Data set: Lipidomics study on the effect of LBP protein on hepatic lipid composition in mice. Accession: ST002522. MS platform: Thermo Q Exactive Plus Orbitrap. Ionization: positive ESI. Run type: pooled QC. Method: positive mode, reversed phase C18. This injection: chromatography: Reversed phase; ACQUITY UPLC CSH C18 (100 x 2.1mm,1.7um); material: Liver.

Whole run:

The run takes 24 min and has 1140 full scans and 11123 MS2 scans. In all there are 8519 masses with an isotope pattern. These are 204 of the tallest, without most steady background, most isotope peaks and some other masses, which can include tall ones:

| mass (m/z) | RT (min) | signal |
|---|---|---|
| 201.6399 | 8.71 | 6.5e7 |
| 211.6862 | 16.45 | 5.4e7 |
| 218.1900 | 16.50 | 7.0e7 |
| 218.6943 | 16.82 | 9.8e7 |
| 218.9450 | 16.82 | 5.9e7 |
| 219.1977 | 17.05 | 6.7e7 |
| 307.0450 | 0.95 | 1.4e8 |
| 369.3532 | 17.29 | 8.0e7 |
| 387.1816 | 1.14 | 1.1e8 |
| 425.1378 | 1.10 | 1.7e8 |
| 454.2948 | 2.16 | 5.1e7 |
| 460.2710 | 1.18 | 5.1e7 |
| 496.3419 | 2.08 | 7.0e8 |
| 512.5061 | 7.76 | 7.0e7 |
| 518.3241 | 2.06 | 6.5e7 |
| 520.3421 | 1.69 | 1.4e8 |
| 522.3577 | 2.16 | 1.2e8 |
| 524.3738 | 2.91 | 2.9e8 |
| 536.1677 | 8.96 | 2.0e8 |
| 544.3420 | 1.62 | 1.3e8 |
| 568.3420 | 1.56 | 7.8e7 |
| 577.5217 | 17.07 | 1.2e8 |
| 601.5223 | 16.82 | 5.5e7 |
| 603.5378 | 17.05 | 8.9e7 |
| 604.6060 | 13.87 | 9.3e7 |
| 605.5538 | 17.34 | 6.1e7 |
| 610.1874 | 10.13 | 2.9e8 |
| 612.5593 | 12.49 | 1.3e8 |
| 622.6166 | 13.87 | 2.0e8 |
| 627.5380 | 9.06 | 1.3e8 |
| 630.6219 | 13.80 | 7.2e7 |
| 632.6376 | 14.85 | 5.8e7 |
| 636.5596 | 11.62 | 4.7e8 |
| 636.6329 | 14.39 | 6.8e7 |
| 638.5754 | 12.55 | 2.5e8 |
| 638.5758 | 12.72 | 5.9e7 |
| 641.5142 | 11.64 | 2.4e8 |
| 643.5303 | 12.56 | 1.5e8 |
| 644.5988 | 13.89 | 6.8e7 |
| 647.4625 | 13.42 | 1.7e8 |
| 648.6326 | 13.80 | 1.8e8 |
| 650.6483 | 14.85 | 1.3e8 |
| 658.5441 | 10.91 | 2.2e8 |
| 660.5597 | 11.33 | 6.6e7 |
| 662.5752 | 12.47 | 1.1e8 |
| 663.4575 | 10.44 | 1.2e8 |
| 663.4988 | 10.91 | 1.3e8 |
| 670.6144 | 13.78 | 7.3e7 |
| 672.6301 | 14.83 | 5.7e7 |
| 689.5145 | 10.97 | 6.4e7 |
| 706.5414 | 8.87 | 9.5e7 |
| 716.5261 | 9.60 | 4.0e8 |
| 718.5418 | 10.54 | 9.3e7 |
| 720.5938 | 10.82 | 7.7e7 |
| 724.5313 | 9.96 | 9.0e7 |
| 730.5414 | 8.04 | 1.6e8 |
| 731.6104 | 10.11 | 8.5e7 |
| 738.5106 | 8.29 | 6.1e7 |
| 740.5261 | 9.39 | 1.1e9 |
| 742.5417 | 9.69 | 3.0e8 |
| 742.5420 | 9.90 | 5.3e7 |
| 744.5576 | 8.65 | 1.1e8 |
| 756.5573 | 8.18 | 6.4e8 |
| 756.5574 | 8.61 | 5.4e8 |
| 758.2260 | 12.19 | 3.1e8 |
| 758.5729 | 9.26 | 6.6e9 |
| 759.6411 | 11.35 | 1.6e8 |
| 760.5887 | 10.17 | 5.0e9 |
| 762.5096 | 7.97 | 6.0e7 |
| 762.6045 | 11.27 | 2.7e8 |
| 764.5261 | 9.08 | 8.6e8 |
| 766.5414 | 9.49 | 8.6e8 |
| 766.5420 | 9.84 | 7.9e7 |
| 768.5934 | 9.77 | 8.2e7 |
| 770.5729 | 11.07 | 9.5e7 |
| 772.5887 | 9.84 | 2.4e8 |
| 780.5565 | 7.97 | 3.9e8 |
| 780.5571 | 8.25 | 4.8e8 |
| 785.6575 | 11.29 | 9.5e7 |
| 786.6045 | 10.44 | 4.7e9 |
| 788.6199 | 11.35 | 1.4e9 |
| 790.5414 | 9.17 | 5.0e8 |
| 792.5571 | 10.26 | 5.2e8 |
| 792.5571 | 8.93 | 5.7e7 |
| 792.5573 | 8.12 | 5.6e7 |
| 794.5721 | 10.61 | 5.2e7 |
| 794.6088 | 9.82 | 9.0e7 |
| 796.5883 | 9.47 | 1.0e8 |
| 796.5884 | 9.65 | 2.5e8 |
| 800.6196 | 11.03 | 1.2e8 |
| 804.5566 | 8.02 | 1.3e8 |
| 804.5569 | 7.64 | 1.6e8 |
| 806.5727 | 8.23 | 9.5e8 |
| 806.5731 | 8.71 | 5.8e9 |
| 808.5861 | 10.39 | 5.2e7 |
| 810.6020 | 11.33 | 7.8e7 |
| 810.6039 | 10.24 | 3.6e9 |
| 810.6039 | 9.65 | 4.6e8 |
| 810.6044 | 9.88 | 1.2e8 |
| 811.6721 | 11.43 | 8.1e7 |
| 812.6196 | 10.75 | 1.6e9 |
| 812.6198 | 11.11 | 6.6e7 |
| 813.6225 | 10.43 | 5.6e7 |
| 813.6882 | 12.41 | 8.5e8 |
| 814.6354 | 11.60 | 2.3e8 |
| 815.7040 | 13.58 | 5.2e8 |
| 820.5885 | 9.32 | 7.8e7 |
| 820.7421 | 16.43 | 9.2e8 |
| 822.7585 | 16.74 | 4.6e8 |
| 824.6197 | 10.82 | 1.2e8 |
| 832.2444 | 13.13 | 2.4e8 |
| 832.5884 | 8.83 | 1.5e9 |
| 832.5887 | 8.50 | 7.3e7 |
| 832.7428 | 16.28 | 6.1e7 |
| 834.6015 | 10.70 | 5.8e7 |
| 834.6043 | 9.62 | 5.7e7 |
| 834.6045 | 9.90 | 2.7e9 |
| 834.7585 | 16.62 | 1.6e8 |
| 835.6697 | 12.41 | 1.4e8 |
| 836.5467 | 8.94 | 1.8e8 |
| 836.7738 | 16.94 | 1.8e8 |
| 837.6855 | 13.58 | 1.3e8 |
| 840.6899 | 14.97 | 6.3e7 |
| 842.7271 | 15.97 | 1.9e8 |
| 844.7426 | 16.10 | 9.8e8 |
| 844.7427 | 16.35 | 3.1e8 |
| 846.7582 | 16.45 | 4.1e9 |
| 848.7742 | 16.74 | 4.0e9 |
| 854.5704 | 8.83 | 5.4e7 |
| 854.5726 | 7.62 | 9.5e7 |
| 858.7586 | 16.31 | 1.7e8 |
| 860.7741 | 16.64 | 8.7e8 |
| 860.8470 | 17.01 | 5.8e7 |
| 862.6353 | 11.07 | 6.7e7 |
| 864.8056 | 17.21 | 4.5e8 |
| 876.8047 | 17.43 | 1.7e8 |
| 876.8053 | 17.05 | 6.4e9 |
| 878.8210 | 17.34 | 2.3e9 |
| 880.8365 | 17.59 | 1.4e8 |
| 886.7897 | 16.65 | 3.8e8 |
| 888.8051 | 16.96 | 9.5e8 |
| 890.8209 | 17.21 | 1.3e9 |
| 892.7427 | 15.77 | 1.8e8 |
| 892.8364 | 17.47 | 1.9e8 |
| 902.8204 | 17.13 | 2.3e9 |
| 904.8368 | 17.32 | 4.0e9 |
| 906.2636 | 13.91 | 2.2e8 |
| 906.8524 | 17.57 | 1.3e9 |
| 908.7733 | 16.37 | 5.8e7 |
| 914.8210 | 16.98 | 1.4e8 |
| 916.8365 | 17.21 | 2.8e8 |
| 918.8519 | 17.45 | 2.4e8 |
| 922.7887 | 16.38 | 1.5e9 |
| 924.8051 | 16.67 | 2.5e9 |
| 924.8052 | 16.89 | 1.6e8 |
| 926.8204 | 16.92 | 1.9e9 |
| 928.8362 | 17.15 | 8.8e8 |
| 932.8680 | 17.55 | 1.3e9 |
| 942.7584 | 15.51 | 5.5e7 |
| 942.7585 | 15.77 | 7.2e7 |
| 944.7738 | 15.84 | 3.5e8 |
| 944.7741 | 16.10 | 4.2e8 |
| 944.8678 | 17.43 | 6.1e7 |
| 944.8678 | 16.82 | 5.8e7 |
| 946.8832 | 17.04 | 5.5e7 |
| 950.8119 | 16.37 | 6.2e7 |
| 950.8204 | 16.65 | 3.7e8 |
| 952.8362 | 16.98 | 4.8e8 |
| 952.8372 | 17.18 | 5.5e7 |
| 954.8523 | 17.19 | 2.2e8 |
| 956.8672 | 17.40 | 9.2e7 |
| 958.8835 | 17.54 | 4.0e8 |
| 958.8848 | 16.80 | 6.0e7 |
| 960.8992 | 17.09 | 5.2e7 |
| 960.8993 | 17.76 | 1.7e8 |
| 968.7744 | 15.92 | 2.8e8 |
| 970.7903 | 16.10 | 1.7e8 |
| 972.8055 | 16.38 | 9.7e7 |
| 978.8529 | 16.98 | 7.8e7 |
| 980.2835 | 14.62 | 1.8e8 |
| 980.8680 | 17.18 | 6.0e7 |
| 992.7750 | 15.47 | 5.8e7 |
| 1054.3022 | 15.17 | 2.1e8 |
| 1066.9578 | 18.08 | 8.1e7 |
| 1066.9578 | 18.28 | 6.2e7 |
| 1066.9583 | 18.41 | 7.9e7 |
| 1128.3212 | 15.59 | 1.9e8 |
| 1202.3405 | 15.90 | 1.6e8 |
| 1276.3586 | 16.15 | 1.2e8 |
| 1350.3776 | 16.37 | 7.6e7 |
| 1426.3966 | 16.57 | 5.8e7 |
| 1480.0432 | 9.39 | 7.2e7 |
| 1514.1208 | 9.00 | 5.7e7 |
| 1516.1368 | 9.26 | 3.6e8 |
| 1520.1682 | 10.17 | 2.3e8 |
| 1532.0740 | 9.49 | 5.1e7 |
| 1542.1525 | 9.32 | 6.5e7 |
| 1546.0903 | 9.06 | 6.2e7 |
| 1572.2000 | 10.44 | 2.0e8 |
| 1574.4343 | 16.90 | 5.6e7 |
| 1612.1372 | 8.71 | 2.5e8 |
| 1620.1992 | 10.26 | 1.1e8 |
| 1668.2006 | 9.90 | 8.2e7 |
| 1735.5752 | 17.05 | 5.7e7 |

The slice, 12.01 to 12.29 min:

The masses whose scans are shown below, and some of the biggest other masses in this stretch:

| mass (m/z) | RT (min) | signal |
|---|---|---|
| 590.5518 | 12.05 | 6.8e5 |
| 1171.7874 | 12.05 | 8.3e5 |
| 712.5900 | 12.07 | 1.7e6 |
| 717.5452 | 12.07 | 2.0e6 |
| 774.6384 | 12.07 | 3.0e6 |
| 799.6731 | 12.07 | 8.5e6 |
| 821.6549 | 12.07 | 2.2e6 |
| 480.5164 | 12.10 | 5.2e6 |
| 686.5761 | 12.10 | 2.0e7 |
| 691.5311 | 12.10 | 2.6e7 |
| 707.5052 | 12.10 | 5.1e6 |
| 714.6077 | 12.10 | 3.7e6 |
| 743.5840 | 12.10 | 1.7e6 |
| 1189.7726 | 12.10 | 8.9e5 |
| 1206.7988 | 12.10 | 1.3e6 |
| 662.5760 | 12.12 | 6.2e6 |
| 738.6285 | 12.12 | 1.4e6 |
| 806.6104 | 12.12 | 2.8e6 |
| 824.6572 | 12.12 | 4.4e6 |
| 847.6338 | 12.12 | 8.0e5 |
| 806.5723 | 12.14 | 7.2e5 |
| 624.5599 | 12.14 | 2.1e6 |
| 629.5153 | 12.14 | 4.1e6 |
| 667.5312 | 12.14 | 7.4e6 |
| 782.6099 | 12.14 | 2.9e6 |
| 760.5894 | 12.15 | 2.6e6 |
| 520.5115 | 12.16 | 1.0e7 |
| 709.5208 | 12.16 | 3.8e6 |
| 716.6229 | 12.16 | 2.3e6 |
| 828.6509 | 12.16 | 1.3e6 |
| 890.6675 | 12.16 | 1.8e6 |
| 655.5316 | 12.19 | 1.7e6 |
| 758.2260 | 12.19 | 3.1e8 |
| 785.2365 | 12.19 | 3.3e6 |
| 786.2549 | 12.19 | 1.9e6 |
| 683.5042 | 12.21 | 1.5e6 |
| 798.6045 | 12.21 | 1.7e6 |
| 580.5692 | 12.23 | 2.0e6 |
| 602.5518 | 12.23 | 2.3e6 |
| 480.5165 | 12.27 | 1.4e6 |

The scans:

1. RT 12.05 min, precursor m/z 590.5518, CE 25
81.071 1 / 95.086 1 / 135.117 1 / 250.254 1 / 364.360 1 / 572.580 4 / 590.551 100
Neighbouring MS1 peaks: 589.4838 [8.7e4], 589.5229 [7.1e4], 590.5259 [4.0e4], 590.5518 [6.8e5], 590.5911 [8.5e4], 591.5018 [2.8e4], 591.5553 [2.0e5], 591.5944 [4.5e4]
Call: The ion is C36H73NNaO3+. Another ion of the same compound would help confirm this.

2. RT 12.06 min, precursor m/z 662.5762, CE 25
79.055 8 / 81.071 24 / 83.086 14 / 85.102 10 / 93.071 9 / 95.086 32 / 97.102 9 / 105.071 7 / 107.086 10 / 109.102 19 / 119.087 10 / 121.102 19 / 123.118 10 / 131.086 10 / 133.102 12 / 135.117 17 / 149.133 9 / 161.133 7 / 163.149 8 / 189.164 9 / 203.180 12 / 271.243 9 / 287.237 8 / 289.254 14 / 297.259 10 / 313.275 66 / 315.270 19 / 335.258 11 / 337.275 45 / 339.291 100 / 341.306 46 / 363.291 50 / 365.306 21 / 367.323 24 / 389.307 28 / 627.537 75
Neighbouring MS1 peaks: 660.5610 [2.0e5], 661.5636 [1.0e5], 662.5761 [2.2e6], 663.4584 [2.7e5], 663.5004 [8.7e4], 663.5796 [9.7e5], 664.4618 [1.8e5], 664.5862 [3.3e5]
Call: Level 3: DG 38:4 | C41H72O5 | [M+NH4]+.
Peak assignments: 367.323: C23H43O3+; 363.291: C23H39O3+; 315.270: C22H35O+; 313.275: C19H37O3+; 297.259: C22H33+; 289.254: C20H33O+; 163.149: C12H19+; 161.133: C12H17+; 135.117: C10H15+; 133.102: C10H13+; 131.086: C10H11+; 123.118: C9H15+; 121.102: C9H13+; 119.087: C9H11+; 109.102: C8H13+; 107.086: C8H11+; 105.071: C8H9+; 97.102: C7H13+; 95.086: C7H11+; 93.071: C7H9+; 85.102: C6H13+; 83.086: C6H11+; 81.071: C6H9+; 79.055: C6H7+

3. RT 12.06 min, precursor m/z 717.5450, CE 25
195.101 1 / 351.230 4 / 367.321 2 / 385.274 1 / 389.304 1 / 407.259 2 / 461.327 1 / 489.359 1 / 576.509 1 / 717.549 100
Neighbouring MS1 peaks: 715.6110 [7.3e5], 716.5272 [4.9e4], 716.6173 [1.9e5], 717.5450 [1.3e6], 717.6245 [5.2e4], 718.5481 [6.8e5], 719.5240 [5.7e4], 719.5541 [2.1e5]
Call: The ion is C45H74NaO5+. (p = 0.95). Likely class: Glycerolipids. Another ion of the same compound would help confirm this.
Peak assignments: 717.549: precursor; 489.359: C28H50NaO5+; 461.327: C26H46NaO5+; 407.259: C25H36NaO3+; 389.304: C23H42NaO3+; 385.274: C23H38NaO3+; 367.321: C21H44NaO3+; 195.101: C9H16NaO3+

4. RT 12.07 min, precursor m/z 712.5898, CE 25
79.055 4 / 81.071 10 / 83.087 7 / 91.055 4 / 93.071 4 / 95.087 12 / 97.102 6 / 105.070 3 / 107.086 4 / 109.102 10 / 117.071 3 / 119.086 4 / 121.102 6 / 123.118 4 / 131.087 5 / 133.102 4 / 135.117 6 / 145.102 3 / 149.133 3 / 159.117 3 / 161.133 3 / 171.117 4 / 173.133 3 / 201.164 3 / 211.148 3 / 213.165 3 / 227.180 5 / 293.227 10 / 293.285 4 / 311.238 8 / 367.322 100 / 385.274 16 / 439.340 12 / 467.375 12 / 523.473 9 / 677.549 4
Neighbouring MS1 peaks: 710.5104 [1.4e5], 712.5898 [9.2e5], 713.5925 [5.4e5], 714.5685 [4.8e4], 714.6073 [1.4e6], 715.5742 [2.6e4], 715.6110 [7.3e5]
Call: The ion is C45H78NO5+.

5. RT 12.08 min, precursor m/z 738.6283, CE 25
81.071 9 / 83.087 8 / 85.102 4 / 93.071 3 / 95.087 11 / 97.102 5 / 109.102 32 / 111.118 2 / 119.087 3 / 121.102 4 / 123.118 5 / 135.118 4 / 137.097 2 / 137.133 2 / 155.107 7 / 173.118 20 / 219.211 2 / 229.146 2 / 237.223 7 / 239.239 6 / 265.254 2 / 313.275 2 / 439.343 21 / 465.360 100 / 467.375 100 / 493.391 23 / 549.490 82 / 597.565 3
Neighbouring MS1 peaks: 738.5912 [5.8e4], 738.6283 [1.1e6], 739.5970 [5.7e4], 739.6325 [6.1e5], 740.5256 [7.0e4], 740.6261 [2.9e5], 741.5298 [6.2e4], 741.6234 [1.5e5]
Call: [M+NH4]+ of C44H80O7; a weak lead is CCCCCC=CCC=CCCCCCCCC(=O)OCC(CO)COC(=O)CCCC(=O)OC(CCCCCCCC)CCCCCCCC or something close to it. (p = 0.52).
Peak assignments: 549.490: C35H65O4+ (C9H19NO3 lost); 467.375: C28H51O5+; 465.360: C28H49O5+; 239.239: C16H31O+; 237.223: C16H29O+; 173.118: C9H17O3+; 155.107: C9H15O2+; 123.118: C9H15+; 121.102: C9H13+; 109.102: C8H13+; 97.102: C7H13+; 95.087: C7H11+; 85.102: C6H13+; 83.087: C6H11+; 81.071: C6H9+

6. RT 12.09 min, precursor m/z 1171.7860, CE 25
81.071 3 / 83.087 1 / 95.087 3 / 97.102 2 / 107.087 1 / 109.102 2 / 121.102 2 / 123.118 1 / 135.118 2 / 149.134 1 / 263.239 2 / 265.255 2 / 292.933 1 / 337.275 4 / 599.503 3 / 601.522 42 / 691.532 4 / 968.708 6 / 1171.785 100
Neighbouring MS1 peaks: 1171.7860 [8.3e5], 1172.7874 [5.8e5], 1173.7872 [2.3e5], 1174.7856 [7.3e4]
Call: Precursor loses C8H13NO5 to 968.708. Fragments with one fitting formula: 95.087 C7H11+, 81.071 C6H9+.

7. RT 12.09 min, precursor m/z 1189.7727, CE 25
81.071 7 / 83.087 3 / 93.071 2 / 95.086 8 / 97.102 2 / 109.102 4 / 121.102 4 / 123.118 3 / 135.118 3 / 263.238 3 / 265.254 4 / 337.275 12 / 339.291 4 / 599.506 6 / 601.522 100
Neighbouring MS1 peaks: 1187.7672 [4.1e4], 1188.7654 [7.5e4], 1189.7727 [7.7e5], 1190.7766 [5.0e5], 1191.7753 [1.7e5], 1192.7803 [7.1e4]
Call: Best ion formula, uncertain: C63H115O16P2+. Much of the strong signal is not assigned to this ion.

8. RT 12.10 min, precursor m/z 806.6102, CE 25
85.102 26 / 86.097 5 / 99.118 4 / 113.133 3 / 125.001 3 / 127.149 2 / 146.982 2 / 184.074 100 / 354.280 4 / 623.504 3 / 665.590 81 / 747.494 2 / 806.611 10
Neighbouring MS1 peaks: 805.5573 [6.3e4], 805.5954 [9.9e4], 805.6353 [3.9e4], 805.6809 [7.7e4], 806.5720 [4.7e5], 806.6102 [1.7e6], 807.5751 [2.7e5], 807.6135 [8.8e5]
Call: The ion is C47H85NO7P+. (p = 0.96). Likely class: Glycerophospholipids.
Peak assignments: 806.611: precursor; 354.280: C17H41NO4P+; 184.074: C5H15NO4P+; 86.097: C5H12N+; 85.102: C6H13+

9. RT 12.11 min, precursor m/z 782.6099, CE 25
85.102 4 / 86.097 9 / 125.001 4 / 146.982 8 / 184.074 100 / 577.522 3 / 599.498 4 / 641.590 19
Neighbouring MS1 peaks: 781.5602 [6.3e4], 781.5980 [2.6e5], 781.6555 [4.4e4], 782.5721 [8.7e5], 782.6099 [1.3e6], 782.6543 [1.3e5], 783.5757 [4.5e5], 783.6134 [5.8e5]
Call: The ion is C45H85NO7P+. (p = 0.91). Likely class: Glycerophospholipids.
Peak assignments: 641.590: C43H77O3+ (C2H8NO4P lost); 184.074: C5H15NO4P+; 86.097: C5H12N+; 85.102: C6H13+

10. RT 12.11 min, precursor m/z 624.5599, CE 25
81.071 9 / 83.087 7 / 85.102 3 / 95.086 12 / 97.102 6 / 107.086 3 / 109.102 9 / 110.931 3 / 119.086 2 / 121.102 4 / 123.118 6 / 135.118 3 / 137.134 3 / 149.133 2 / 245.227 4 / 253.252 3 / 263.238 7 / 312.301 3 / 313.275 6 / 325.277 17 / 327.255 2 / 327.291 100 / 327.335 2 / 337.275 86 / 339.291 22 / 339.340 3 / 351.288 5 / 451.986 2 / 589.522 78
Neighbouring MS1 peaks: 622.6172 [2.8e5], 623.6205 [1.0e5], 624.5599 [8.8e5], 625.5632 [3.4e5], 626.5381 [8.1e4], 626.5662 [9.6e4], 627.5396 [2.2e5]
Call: DG 17:0_18:2, C38H70O5, [M+NH4]+; diacylglycerol by its class-specific fragments.
Peak assignments: 589.522: C38H69O4+ (H2O + NH3 lost); 339.291: C21H39O3+; 325.277: C20H37O3+; 313.275: C19H37O3+; 123.118: C9H15+; 109.102: C8H13+; 97.102: C7H13+; 95.086: C7H11+; 83.087: C6H11+; 81.071: C6H9+

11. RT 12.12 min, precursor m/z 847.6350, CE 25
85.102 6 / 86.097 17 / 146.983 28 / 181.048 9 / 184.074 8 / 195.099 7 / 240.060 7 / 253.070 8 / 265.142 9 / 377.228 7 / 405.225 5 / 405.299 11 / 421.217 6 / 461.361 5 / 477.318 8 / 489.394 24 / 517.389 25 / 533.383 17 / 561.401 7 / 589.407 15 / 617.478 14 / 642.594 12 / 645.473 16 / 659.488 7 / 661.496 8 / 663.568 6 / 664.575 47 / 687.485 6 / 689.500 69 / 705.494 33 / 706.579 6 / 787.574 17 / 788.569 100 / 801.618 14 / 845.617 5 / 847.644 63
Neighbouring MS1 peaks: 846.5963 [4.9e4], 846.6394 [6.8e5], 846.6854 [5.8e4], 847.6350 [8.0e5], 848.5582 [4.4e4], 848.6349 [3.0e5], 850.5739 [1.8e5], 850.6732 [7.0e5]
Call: The ion is C49H88N2O7P+. Another ion of the same compound would help confirm this.

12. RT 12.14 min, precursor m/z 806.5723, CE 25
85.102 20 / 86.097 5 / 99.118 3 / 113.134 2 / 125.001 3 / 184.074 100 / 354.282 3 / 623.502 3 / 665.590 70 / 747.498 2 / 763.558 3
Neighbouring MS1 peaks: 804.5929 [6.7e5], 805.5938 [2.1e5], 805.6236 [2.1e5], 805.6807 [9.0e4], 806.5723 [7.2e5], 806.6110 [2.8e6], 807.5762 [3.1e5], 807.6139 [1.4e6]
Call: C46H81NO8P+; most likely C46H80NO8P as [M+H]+. No structure assigned. This scan alone may not settle the call. (p = 0.87) The spectrum may be mixed.
Peak assignments: 665.590: C45H77O3+ (CH4NO5P lost); 184.074: C5H15NO4P+; 86.097: C5H12N+; 85.102: C6H13+

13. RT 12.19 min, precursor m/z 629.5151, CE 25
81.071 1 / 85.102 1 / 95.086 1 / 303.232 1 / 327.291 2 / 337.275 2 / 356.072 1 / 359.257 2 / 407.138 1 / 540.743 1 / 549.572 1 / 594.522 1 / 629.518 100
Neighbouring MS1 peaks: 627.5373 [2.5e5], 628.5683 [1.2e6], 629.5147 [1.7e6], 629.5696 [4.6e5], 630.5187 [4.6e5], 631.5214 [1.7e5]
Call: Elutes with scan 10, and the two masses fit one molecule, C38H70O5, as [M+NH4]+ there and [M+Na]+ here. So this ion is probably C38H70NaO5+.
Peak assignments: 629.518: precursor; 359.257: C21H36NaO3+; 303.232: C18H32NaO2+; 95.086: C7H11+; 85.102: C6H13+; 81.071: C6H9+

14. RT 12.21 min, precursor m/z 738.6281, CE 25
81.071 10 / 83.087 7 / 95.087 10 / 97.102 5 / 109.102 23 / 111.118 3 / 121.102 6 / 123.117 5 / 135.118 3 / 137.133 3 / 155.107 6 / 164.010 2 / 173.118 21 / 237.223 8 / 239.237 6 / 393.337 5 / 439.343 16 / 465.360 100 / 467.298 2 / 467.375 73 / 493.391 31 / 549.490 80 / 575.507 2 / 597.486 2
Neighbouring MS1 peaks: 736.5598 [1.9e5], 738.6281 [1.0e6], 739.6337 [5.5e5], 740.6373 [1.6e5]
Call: [M+NH4]+ of C44H80O7; a weak lead is CCCCCC=CCC=CCCCCCCCC(=O)OCC(CO)COC(=O)CCCC(=O)OC(CCCCCCCC)CCCCCCCC or something close to it. (p = 0.52).
Peak assignments: 549.490: C35H65O4+ (C9H19NO3 lost); 467.375: C28H51O5+; 465.360: C28H49O5+; 237.223: C16H29O+; 173.118: C9H17O3+; 155.107: C9H15O2+; 123.117: C9H15+; 121.102: C9H13+; 109.102: C8H13+; 97.102: C7H13+; 95.087: C7H11+; 83.087: C6H11+; 81.071: C6H9+

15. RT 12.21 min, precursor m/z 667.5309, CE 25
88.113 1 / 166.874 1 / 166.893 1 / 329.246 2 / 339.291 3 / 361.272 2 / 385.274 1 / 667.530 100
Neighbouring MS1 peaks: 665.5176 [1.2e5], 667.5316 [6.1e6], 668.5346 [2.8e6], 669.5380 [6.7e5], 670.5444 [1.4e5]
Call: Appears at about the same time as scan 2, and together they fit one molecule, C41H72O5, as [M+NH4]+ there and [M+Na]+ here. The ion is then C41H72NaO5+.

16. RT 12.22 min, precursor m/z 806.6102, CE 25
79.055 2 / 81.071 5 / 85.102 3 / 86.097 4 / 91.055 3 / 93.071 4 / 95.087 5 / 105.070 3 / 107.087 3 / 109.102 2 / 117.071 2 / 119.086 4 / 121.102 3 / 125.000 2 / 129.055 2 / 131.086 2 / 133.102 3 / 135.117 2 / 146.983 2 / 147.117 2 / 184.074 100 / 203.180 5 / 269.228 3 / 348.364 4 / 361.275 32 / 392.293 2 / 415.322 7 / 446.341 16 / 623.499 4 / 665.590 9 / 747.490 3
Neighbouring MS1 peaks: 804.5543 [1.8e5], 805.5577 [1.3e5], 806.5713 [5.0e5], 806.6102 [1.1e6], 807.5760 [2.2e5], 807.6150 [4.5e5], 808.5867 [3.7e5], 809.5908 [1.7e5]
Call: Best ion formula, uncertain: C47H85NO7P+. (p = 0.89). Likely class: Glycerophospholipids.
Peak assignments: 415.322: C27H43O3+; 184.074: C5H15NO4P+; 95.087: C7H11+; 86.097: C5H12N+; 81.071: C6H9+

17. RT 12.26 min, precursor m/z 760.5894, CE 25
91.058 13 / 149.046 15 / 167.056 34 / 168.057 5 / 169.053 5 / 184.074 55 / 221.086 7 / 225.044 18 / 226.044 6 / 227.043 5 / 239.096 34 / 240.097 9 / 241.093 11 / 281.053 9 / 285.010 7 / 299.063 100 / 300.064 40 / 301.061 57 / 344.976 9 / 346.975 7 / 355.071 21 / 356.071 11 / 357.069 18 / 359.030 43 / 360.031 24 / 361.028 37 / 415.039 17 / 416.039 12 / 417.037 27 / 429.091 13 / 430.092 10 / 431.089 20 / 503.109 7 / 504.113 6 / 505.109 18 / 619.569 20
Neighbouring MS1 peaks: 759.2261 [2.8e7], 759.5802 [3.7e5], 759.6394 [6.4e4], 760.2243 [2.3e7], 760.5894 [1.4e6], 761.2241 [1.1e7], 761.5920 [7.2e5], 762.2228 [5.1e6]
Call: Best ion formula, uncertain: C42H83NO8P+. The spectrum may be mixed.

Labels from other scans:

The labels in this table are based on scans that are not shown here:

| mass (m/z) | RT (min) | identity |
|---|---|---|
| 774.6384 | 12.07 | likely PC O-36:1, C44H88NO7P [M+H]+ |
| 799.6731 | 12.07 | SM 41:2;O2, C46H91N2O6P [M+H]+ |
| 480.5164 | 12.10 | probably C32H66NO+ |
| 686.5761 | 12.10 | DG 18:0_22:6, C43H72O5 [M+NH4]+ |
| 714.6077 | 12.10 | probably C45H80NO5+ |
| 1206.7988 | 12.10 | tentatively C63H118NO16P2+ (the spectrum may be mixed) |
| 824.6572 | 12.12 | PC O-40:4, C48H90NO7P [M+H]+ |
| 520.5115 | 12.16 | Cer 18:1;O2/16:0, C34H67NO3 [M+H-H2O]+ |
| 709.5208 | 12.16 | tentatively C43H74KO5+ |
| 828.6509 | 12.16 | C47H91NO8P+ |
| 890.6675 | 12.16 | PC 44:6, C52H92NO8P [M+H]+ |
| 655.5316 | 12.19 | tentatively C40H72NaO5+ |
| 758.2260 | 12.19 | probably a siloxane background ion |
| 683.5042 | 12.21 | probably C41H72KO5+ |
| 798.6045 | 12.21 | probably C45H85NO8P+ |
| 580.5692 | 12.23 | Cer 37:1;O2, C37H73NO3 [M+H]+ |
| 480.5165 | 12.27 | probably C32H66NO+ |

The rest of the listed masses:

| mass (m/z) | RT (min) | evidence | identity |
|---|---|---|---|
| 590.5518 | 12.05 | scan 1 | probably C36H73NNaO3+ |
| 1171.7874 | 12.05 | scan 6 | unknown |
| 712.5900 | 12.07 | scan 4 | probably C45H78NO5+ |
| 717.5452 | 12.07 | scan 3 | probably C45H74NaO5+ |
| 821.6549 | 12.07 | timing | probably [M+Na]+ of the molecule that gives 799.6731 (SM 41:2;O2) |
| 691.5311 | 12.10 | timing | probably [M+Na]+ of the molecule that gives 686.5761 (DG 18:0_22:6) |
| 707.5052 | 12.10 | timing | probably [M+K]+ of the molecule that gives 686.5761 (DG 18:0_22:6) |
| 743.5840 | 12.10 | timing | probably [M+Na]+ of the molecule that gives 738.6285 (C44H80O7) |
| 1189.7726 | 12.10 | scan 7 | tentatively C63H115O16P2+ (the spectrum may be mixed) |
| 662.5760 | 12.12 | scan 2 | DG 38:4, C41H72O5 [M+NH4]+ |
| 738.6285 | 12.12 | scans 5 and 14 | tentatively CCCCCC=CCC=CCCCCCCCC(=O)OCC(CO)COC(=O)CCCC(=O)OC(CCCCCCCC)CCCCCCCC or an isomer, C44H80O7 [M+NH4]+ |
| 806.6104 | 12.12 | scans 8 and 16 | C47H85NO7P+ |
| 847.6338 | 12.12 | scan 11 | probably C49H88N2O7P+ |
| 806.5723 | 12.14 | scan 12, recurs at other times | probably C46H80NO8P [M+H]+ (the spectrum may be mixed) (perhaps background, or a peak's tail) |
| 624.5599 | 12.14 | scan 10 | DG 17:0_18:2, C38H70O5 [M+NH4]+ |
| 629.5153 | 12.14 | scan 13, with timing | probably [M+Na]+ of the molecule that gives 624.5599 (DG 17:0_18:2) |
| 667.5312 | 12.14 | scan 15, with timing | probably [M+Na]+ of the molecule that gives 662.5760 (DG 38:4) |
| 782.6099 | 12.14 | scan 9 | C45H85NO7P+ |
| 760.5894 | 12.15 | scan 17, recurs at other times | tentatively C42H83NO8P+ (the spectrum may be mixed) (perhaps background, or a peak's tail) |
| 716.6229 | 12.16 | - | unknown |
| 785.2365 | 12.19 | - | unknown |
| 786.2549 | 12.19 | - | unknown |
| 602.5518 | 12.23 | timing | probably [M+Na]+ of the molecule that gives 580.5692 (Cer 37:1;O2) |

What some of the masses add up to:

- At 12.07 min, 2 masses probably come from one molecule, SM 41:2;O2 (C46H91N2O6P): 799.6731 [M+H]+ and 821.6549 [M+Na]+.
- At 12.10 min, 3 masses probably come from one molecule, DG 18:0_22:6 (C43H72O5): 686.5761 [M+NH4]+, 691.5311 [M+Na]+ and 707.5052 [M+K]+.
- At 12.12 min, 2 masses probably come from one molecule, DG 38:4 (C41H72O5): 662.5760 [M+NH4]+ and 667.5312 [M+Na]+.
- At 12.12 min, 2 masses probably come from one molecule, tentatively CCCCCC=CCC=CCCCCCCCC(=O)OCC(CO)COC(=O)CCCC(=O)OC(CCCCCCCC)CCCCCCCC or an isomer (C44H80O7): 738.6285 [M+NH4]+ and 743.5840 [M+Na]+.
- At 12.14 min, 2 masses probably come from one molecule, DG 17:0_18:2 (C38H70O5): 624.5599 [M+NH4]+ and 629.5153 [M+Na]+.
- At 12.23 min, 2 masses probably come from one molecule, Cer 37:1;O2 (C37H73NO3): 580.5692 [M+H]+ and 602.5518 [M+Na]+.